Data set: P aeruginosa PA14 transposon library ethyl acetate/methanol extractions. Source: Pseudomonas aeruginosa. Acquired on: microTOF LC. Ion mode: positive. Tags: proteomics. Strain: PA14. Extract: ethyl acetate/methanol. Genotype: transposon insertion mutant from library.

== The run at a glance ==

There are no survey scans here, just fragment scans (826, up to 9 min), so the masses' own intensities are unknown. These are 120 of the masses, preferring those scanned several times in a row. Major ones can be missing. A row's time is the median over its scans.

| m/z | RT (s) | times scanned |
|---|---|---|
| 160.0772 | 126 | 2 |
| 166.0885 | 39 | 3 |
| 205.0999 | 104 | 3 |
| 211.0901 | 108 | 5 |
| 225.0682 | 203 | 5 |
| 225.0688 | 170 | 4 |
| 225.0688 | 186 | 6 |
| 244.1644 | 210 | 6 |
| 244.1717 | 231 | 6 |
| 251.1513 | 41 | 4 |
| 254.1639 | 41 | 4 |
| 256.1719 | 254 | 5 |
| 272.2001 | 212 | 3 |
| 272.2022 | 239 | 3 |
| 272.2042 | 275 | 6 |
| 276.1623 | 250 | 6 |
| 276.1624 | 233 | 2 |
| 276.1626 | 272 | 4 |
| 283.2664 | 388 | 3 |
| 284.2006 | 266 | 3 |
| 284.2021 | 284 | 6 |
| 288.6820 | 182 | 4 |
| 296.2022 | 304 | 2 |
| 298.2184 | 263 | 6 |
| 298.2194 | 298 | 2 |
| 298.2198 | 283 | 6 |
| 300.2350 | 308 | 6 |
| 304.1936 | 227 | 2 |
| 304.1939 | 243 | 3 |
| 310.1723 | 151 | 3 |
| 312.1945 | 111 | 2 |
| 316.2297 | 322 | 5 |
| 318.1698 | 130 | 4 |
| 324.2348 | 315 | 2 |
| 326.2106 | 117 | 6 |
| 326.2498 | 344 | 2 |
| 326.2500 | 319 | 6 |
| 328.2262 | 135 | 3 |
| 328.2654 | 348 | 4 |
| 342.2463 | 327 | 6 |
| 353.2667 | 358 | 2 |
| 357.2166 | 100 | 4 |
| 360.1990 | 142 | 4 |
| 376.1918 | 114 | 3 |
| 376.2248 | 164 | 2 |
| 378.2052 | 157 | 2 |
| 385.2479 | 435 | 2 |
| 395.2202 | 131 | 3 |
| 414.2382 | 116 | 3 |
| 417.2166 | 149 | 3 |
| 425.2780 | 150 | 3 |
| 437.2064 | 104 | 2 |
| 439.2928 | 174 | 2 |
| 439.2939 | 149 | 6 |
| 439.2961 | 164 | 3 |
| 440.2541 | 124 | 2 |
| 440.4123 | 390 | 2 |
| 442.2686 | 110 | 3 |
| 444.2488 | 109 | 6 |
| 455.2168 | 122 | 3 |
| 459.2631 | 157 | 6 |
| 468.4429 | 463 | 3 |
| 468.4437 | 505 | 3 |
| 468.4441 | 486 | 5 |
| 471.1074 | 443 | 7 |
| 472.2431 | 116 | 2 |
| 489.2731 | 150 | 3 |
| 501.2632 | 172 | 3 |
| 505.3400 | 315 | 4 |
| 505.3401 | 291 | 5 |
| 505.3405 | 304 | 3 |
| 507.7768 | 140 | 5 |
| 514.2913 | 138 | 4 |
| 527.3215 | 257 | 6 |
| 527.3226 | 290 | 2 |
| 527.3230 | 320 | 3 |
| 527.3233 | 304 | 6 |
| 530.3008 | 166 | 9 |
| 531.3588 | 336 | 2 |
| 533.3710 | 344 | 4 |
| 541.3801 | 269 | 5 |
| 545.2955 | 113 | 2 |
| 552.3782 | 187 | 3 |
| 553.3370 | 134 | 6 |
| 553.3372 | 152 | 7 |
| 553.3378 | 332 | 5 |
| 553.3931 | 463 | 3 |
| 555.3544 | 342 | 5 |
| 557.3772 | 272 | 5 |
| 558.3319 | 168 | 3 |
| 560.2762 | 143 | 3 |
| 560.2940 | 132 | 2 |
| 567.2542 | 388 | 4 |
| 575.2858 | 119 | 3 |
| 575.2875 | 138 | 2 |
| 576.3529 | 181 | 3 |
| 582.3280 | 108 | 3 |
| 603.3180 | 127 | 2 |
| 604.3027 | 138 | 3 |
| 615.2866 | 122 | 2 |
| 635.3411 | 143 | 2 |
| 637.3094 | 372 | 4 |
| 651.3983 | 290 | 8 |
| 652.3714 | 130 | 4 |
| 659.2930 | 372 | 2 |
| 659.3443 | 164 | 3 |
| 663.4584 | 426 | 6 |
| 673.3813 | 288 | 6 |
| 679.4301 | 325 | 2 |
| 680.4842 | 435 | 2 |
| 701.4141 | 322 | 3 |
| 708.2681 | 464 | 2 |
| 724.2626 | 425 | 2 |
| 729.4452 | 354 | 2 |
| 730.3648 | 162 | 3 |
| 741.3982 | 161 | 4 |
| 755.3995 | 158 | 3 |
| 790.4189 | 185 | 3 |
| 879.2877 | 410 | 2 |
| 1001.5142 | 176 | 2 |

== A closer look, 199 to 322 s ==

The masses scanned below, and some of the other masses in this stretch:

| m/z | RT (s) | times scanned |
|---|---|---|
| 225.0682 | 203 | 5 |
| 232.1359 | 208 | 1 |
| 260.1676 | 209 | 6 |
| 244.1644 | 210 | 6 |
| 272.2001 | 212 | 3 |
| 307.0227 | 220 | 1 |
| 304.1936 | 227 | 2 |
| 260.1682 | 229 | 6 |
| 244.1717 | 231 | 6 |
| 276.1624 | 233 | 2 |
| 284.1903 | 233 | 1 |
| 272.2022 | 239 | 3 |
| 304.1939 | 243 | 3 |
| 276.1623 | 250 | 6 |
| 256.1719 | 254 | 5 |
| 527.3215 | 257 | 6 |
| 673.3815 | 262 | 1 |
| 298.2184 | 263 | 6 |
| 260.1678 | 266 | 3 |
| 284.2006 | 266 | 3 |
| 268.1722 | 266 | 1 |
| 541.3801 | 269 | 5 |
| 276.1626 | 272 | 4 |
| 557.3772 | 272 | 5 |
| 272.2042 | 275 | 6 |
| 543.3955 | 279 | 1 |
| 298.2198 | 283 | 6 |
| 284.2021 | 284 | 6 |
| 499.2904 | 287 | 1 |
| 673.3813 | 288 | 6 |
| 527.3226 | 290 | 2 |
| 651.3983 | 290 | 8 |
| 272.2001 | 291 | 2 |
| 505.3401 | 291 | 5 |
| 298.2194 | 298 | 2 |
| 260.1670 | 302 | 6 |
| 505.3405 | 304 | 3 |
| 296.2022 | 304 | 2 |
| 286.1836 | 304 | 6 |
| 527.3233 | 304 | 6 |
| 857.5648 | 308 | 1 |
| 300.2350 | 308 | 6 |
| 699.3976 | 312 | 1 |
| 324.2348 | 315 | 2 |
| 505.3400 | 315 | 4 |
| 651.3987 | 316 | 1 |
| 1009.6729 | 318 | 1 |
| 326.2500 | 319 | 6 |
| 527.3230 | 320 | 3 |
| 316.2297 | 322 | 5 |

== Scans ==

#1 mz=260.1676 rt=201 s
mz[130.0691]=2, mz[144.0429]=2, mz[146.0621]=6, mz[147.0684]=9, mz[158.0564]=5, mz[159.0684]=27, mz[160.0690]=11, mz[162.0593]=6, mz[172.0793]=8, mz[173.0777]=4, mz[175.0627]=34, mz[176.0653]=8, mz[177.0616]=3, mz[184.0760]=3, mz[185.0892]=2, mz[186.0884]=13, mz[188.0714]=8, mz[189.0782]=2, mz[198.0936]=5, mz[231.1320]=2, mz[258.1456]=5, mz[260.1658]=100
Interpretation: Probably not a sample metabolite as such: calcium adduct ion, CaC15H26N+.

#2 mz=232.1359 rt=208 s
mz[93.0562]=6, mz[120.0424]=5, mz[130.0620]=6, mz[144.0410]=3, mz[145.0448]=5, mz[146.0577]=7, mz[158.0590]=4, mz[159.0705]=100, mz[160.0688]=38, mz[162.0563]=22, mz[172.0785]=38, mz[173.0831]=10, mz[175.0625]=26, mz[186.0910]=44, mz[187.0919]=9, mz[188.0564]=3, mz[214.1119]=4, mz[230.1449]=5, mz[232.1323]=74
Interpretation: Ion formula probably C14H18NO2+. This scan alone may not settle the call. Much of the strong signal is not assigned to this ion.

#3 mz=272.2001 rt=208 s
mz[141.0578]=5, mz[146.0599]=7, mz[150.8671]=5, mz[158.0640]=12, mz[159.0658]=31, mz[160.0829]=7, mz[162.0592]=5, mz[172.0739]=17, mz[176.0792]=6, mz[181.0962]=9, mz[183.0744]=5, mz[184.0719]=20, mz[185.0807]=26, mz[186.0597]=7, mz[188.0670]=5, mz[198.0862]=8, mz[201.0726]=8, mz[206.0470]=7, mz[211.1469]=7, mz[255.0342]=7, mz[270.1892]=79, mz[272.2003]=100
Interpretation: C18H26NO+; most likely C18H25NO as [M+H]+. No structure assigned. Much of the strong signal is not assigned to this ion.

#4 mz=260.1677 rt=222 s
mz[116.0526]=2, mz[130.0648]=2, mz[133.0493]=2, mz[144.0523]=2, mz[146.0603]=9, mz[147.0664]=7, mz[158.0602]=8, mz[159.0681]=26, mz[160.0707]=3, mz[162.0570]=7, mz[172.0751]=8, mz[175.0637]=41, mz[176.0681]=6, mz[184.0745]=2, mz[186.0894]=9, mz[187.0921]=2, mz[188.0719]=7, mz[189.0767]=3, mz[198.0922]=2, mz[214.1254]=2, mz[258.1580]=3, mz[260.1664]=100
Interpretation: Probably not a sample metabolite as such: calcium adduct ion, CaC15H26N+.

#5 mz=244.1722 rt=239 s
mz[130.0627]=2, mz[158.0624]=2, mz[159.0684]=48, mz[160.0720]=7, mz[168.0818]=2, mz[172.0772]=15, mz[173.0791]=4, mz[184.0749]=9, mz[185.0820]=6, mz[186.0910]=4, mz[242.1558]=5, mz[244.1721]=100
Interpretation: [M+H]+ of C16H21NO, probably HHQ, CCCCCCCc1cc(=O)c2ccccc2[nH]1. This scan alone may not settle the call.
Candidates for C16H21NO [M+H]+, with the chance of each:
HHQ, CCCCCCCc1cc(=O)c2ccccc2[nH]1, p=0.83
not listed, p=0.17
Annotated peaks:
m/z 244.1721 C16H22NO+ precursor
m/z 186.0910 C12H12NO+ (piece *CCCc1cc(=O)c2ccccc2[nH]1)
m/z 172.0772 C11H10NO+ (piece *CCc1cc(=O)c2ccccc2[nH]1)

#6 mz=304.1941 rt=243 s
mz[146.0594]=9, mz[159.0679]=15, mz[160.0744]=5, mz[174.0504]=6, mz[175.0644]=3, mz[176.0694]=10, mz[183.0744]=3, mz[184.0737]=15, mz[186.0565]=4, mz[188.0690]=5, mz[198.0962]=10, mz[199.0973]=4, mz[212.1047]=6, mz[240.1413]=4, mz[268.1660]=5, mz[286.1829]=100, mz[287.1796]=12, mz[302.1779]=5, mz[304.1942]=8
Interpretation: Ion formula probably C18H26NO3+.
Annotated peaks:
m/z 304.1942 C18H26NO3+ precursor
m/z 286.1829 C18H24NO2+ loss of H2O
m/z 188.0690 C11H10NO2+
m/z 176.0694 C10H10NO2+
m/z 160.0744 C10H10NO+
m/z 146.0594 C9H8NO+

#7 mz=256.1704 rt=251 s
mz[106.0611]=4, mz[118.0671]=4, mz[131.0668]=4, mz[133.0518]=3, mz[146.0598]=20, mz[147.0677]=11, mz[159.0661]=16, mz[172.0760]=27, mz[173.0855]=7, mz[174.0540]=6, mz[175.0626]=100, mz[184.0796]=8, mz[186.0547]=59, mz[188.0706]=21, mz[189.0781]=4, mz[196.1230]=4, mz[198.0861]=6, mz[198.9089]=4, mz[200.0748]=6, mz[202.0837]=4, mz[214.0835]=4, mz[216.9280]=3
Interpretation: Ion formula C17H22NO+; adduct and structure open. Much of the strong signal is not assigned to this ion.

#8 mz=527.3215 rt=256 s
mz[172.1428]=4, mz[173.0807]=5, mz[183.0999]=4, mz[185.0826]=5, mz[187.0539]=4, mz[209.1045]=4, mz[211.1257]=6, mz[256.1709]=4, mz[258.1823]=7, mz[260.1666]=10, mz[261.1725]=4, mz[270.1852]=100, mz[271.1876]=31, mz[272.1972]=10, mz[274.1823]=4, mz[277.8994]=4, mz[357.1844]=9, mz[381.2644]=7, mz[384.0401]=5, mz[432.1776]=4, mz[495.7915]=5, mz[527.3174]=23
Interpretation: Tentatively Rha-C10-C10, CCCCCCCC(CC(=O)O)OC(=O)CC(CCCCCCC)OC1OC(C)C(O)C(O)C1O or a related isomer (C26H48O9, [M+Na]+).
Annotated peaks:
m/z 527.3174 C26H48NaO9+ precursor
m/z 357.1844 C16H30NaO7+
m/z 185.0826 C9H13O4+
m/z 173.0807 C8H13O4+

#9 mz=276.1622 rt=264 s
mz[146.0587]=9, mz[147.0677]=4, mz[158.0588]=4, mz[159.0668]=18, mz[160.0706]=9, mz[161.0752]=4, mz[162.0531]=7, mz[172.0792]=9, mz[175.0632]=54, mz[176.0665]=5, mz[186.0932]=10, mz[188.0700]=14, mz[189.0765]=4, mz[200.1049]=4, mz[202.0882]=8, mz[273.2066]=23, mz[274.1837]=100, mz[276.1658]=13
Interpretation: C16H22NO3+; most likely C16H21NO3 as [M+H]+. No structure assigned.

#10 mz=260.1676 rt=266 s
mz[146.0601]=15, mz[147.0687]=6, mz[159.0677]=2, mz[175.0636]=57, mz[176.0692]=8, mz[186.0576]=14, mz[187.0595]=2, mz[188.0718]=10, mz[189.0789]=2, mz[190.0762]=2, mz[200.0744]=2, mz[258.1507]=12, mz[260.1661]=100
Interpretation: Tentatively 2-heptyl-3-hydroxy-4(1H)-Quinolone, CCCCCCCc1nc2ccccc2c(O)c1O (C16H21NO2, [M+H]+).
Candidates for C16H21NO2 [M+H]+, with the chance of each:
2-heptyl-3-hydroxy-4(1H)-Quinolone, CCCCCCCc1nc2ccccc2c(O)c1O, p=0.53
not listed, p=0.47
Annotated peaks:
m/z 260.1661 C16H22NO2+ precursor
m/z 188.0718 C11H10NO2+ loss of C5H12
m/z 146.0601 C9H8NO+

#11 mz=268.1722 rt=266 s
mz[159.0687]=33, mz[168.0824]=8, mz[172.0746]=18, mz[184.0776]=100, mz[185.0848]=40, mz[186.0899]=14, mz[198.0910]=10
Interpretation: C18H22NO+; most likely C18H21NO as [M+H]+. No structure assigned.
Candidates for C18H21NO [M+H]+, with the chance of each:
2-nona-3,6-dienyl-1H-quinolin-4-one, CCC=CCC=CCCc1cc(=O)c2ccccc2[nH]1, p=0.12
CCCC(C)=C1CC1c1[nH]c2ccccc2c(=O)c1C, p=0.08
CCCCC=C1CC1c1[nH]c2ccccc2c(=O)c1C, p=0.06
not listed, p=0.74
Annotated peaks:
m/z 198.0910 C13H12NO+ loss of C5H10
m/z 184.0776 C12H10NO+ loss of C6H12
m/z 172.0746 C11H10NO+ loss of C7H12
m/z 168.0824 C12H10N+

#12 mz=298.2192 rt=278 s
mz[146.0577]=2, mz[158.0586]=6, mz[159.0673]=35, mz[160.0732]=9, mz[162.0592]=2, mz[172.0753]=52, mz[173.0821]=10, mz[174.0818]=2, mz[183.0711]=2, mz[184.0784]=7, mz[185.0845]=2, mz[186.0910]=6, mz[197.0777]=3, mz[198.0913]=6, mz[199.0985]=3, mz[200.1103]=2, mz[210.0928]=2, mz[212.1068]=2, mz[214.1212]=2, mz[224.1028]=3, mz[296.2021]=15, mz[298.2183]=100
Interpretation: Tentatively CCCCCCCCC=CCc1cc(=O)c2ccccc2[nH]1 or a related isomer (C20H27NO, [M+H]+).
Annotated peaks:
m/z 298.2183 C20H28NO+ precursor
m/z 212.1068 C14H14NO+ loss of C6H14
m/z 198.0913 C13H12NO+
m/z 186.0910 C12H12NO+
m/z 172.0753 C11H10NO+
m/z 158.0586 C10H8NO+

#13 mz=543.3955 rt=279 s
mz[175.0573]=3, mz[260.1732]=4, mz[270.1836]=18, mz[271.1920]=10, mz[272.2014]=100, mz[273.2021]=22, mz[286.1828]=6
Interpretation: Ion formula probably C36H51N2O2+.
Annotated peaks:
m/z 286.1828 C18H24NO2+
m/z 272.2014 C18H26NO+
m/z 270.1836 C18H24NO+

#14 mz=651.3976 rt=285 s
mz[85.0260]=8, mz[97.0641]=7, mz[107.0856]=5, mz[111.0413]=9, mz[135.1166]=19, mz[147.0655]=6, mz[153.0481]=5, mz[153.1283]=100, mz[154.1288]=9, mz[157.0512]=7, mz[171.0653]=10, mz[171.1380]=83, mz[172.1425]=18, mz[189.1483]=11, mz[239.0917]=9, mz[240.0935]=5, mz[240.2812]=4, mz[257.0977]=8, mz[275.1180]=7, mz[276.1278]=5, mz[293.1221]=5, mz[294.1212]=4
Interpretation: Tentatively Rha-Rha-C10-C10, CCCCCCCC(CC(=O)O)OC(=O)CC(CCCCCCC)OC1OC(C)C(O)C(O)C1OC1OC(C)C(O)C(O)C1O or a related isomer (C32H58O13, [M+H]+).
Annotated peaks:
m/z 293.1221 C12H21O8+
m/z 257.0977 C19H13O+
m/z 239.0917 C12H15O5+
m/z 189.1483 C10H21O3+
m/z 171.1380 C10H19O2+
m/z 171.0653 C8H11O4+
m/z 157.0512 C7H9O4+
m/z 153.1283 C10H17O+
m/z 147.0655 C6H11O4+
m/z 135.1166 C10H15+
m/z 107.0856 C8H11+
m/z 97.0641 C6H9O+

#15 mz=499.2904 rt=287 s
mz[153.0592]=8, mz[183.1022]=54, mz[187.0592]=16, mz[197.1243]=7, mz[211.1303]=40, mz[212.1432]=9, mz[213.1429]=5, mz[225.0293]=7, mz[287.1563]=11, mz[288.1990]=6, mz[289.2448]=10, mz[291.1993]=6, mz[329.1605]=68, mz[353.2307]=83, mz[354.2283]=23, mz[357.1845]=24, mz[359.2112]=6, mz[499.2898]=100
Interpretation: C24H44NaO9+; most likely C24H44O9 as [M+Na]+. No structure assigned. This scan alone may not settle the call.
Candidates for C24H44O9 [M+Na]+, with the chance of each:
CCCCCCCC(CC(=O)O)OC(=O)CC(CCCCC)OC1OC(C)C(O)C(O)C1O, p=0.22
not listed, p=0.78
Annotated peaks:
m/z 499.2898 C24H44NaO9+ precursor
m/z 357.1845 C16H30NaO7+
m/z 353.2307 C18H34NaO5+
m/z 183.1022 C10H15O3+

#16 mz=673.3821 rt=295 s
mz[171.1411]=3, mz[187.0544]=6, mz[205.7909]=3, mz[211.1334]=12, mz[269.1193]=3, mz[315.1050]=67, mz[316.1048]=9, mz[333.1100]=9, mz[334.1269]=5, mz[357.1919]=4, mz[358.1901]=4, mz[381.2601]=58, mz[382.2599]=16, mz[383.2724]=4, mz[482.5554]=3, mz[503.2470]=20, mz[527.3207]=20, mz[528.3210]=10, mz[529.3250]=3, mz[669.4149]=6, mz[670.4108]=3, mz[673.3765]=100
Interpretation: Appears at about the same time as scan 14, and together they fit one molecule, C32H58O13, as [M+H]+ there and [M+Na]+ here. Tentatively Rha-Rha-C10-C10, CCCCCCCC(CC(=O)O)OC(=O)CC(CCCCCCC)OC1OC(C)C(O)C(O)C1OC1OC(C)C(O)C(O)C1O or a related isomer (C32H58O13, [M+Na]+).
Annotated peaks:
m/z 673.3765 C32H58NaO13+ precursor
m/z 383.2724 C20H40NaO5+
m/z 269.1193 C17H17O3+
m/z 211.1334 C12H19O3+

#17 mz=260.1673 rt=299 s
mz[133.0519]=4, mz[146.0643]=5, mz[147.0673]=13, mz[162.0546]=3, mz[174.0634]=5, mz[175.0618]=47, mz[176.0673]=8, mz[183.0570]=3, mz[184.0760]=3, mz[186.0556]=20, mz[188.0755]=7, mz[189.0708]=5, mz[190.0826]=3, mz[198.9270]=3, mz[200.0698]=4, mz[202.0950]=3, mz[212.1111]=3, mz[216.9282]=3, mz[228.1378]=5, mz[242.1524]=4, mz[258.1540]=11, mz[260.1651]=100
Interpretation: C16H22NO2+; most likely C16H21NO2 as [M+H]+. No structure assigned.

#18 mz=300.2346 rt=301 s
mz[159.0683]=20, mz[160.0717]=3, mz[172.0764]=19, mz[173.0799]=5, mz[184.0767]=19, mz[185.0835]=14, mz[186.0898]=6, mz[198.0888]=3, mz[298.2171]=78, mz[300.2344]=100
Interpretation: Ion formula C20H30NO+; adduct and structure open.

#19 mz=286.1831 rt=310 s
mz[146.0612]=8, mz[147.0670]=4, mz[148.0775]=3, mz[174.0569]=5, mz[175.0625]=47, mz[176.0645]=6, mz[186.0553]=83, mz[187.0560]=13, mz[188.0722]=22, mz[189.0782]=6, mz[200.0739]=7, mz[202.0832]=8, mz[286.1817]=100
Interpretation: Probably not a sample metabolite as such: calcium adduct ion, CaC15H29NNa+.

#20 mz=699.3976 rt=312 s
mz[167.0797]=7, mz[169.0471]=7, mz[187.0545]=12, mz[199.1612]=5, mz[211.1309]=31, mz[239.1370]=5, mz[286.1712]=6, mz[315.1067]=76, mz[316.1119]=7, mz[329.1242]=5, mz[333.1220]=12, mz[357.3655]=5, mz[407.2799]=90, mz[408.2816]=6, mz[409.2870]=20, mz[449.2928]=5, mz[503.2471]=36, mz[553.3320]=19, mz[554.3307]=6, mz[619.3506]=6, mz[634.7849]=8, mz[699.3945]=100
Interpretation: C34H60NaO13+; most likely C34H60O13 as [M+Na]+. No structure assigned.
Candidates for C34H60O13 [M+Na]+, with the chance of each:
CCCCCCCC=CC(CC(=O)O)OC(=O)CC(CCCCCCC)OC1OC(C)C(O)C(O)C1OC1OC(C)C(O)C(O)C1O (in silico), p=0.12
not listed, p=0.88
Annotated peaks:
m/z 699.3945 C34H60NaO13+ precursor
m/z 553.3320 C28H50NaO9+
m/z 449.2928 C26H41O6+
m/z 169.0471 C6H10NaO4+

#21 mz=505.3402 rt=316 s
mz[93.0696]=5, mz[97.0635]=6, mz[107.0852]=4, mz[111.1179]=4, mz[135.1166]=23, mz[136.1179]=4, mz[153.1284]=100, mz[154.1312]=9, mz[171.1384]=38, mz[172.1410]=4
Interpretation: Likely Rha-C10-C10, CCCCCCCC(CC(=O)O)OC(=O)CC(CCCCCCC)OC1OC(C)C(O)C(O)C1O or a close isomer (C26H48O9, [M+H]+).
Annotated peaks:
m/z 171.1384 C10H19O2+
m/z 153.1284 C10H17O+
m/z 135.1166 C10H15+
m/z 107.0852 C8H11+
m/z 97.0635 C6H9O+
m/z 93.0696 C7H9+

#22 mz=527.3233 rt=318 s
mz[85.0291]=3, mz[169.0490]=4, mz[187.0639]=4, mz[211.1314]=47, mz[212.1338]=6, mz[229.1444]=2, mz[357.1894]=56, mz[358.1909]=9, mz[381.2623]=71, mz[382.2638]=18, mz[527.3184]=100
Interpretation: Elutes with scan 21, and the two masses fit one molecule, C26H48O9, as [M+H]+ there and [M+Na]+ here. Likely Rha-C10-C10, CCCCCCCC(CC(=O)O)OC(=O)CC(CCCCCCC)OC1OC(C)C(O)C(O)C1O or a close isomer (C26H48O9, [M+Na]+).

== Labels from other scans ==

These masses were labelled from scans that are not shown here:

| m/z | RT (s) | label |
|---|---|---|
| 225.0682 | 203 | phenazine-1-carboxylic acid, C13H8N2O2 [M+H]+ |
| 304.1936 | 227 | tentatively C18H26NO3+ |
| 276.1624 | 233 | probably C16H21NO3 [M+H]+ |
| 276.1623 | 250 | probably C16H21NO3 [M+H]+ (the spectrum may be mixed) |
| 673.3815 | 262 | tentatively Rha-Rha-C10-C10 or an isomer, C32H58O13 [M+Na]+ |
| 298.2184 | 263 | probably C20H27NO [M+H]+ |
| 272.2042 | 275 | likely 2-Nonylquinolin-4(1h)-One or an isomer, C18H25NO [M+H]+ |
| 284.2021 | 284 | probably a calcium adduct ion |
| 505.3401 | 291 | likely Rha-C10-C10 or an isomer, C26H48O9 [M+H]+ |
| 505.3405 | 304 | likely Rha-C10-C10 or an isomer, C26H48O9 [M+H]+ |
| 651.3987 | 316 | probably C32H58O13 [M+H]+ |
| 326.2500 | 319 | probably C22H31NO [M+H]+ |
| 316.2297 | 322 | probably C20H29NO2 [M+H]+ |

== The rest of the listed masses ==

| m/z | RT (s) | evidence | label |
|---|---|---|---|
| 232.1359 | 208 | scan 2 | tentatively C14H18NO2+ (the spectrum may be mixed) |
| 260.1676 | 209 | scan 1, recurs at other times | probably a calcium adduct ion (perhaps background, or a peak's tail) |
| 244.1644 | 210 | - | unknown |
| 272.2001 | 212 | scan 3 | probably C18H25NO [M+H]+ (the spectrum may be mixed) |
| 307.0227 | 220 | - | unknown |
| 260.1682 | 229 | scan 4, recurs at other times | probably a calcium adduct ion (perhaps background, or a peak's tail) |
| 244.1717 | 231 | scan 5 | likely HHQ, C16H21NO [M+H]+ |
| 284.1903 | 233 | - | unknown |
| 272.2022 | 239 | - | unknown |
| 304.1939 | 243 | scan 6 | tentatively C18H26NO3+ |
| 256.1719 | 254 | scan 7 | probably C17H22NO+ (the spectrum may be mixed) |
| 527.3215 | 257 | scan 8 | tentatively Rha-C10-C10 or an isomer, C26H48O9 [M+Na]+ |
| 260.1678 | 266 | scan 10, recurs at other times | tentatively 2-heptyl-3-hydroxy-4(1H)-Quinolone, C16H21NO2 [M+H]+ (perhaps background, or a peak's tail) |
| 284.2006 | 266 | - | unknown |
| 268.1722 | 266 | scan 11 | probably C18H21NO [M+H]+ |
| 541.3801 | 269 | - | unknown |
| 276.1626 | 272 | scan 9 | probably C16H21NO3 [M+H]+ |
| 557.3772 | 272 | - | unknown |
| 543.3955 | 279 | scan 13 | tentatively C36H51N2O2+ |
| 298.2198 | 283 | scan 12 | tentatively CCCCCCCCC=CCc1cc(=O)c2ccccc2[nH]1 or an isomer, C20H27NO [M+H]+ |
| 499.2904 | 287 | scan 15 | probably C24H44O9 [M+Na]+ |
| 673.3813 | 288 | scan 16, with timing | probably [M+Na]+ of the molecule that gives 651.3983 (tentatively Rha-Rha-C10-C10 or an isomer) |
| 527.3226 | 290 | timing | probably [M+Na]+ of the molecule that gives 505.3401 (likely Rha-C10-C10 or an isomer) |
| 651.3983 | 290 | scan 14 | tentatively Rha-Rha-C10-C10 or an isomer, C32H58O13 [M+H]+ |
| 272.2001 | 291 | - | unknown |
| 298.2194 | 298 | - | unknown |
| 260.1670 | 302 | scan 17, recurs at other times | probably C16H21NO2 [M+H]+ (perhaps background, or a peak's tail) |
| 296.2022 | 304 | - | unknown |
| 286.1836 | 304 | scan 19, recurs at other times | probably a calcium adduct ion (perhaps background, or a peak's tail) |
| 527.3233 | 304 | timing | probably [M+Na]+ of the molecule that gives 505.3405 (likely Rha-C10-C10 or an isomer) |
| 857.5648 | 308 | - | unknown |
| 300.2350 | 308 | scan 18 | probably C20H30NO+ |
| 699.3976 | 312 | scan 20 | probably C34H60O13 [M+Na]+ |
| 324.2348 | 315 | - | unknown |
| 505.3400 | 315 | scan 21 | likely Rha-C10-C10 or an isomer, C26H48O9 [M+H]+ |
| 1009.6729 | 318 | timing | probably [2M+H]+ of the molecule that gives 505.3400 (likely Rha-C10-C10 or an isomer) |
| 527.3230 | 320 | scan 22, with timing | probably [M+Na]+ of the molecule that gives 505.3400 (likely Rha-C10-C10 or an isomer) |

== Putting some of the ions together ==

- At 290 s, 2 masses probably come from one molecule, tentatively Rha-Rha-C10-C10 or an isomer (C32H58O13): 651.3983 [M+H]+ and 673.3813 [M+Na]+.
- At 291 s, 2 masses probably come from one molecule, likely Rha-C10-C10 or an isomer (C26H48O9): 505.3401 [M+H]+ and 527.3226 [M+Na]+.
- At 304 s, 2 masses probably come from one molecule, likely Rha-C10-C10 or an isomer (C26H48O9): 505.3405 [M+H]+ and 527.3233 [M+Na]+.
- At 315 s, 3 masses probably come from one molecule, likely Rha-C10-C10 or an isomer (C26H48O9): 505.3400 [M+H]+, 527.3230 [M+Na]+ and 1009.6729 [2M+H]+.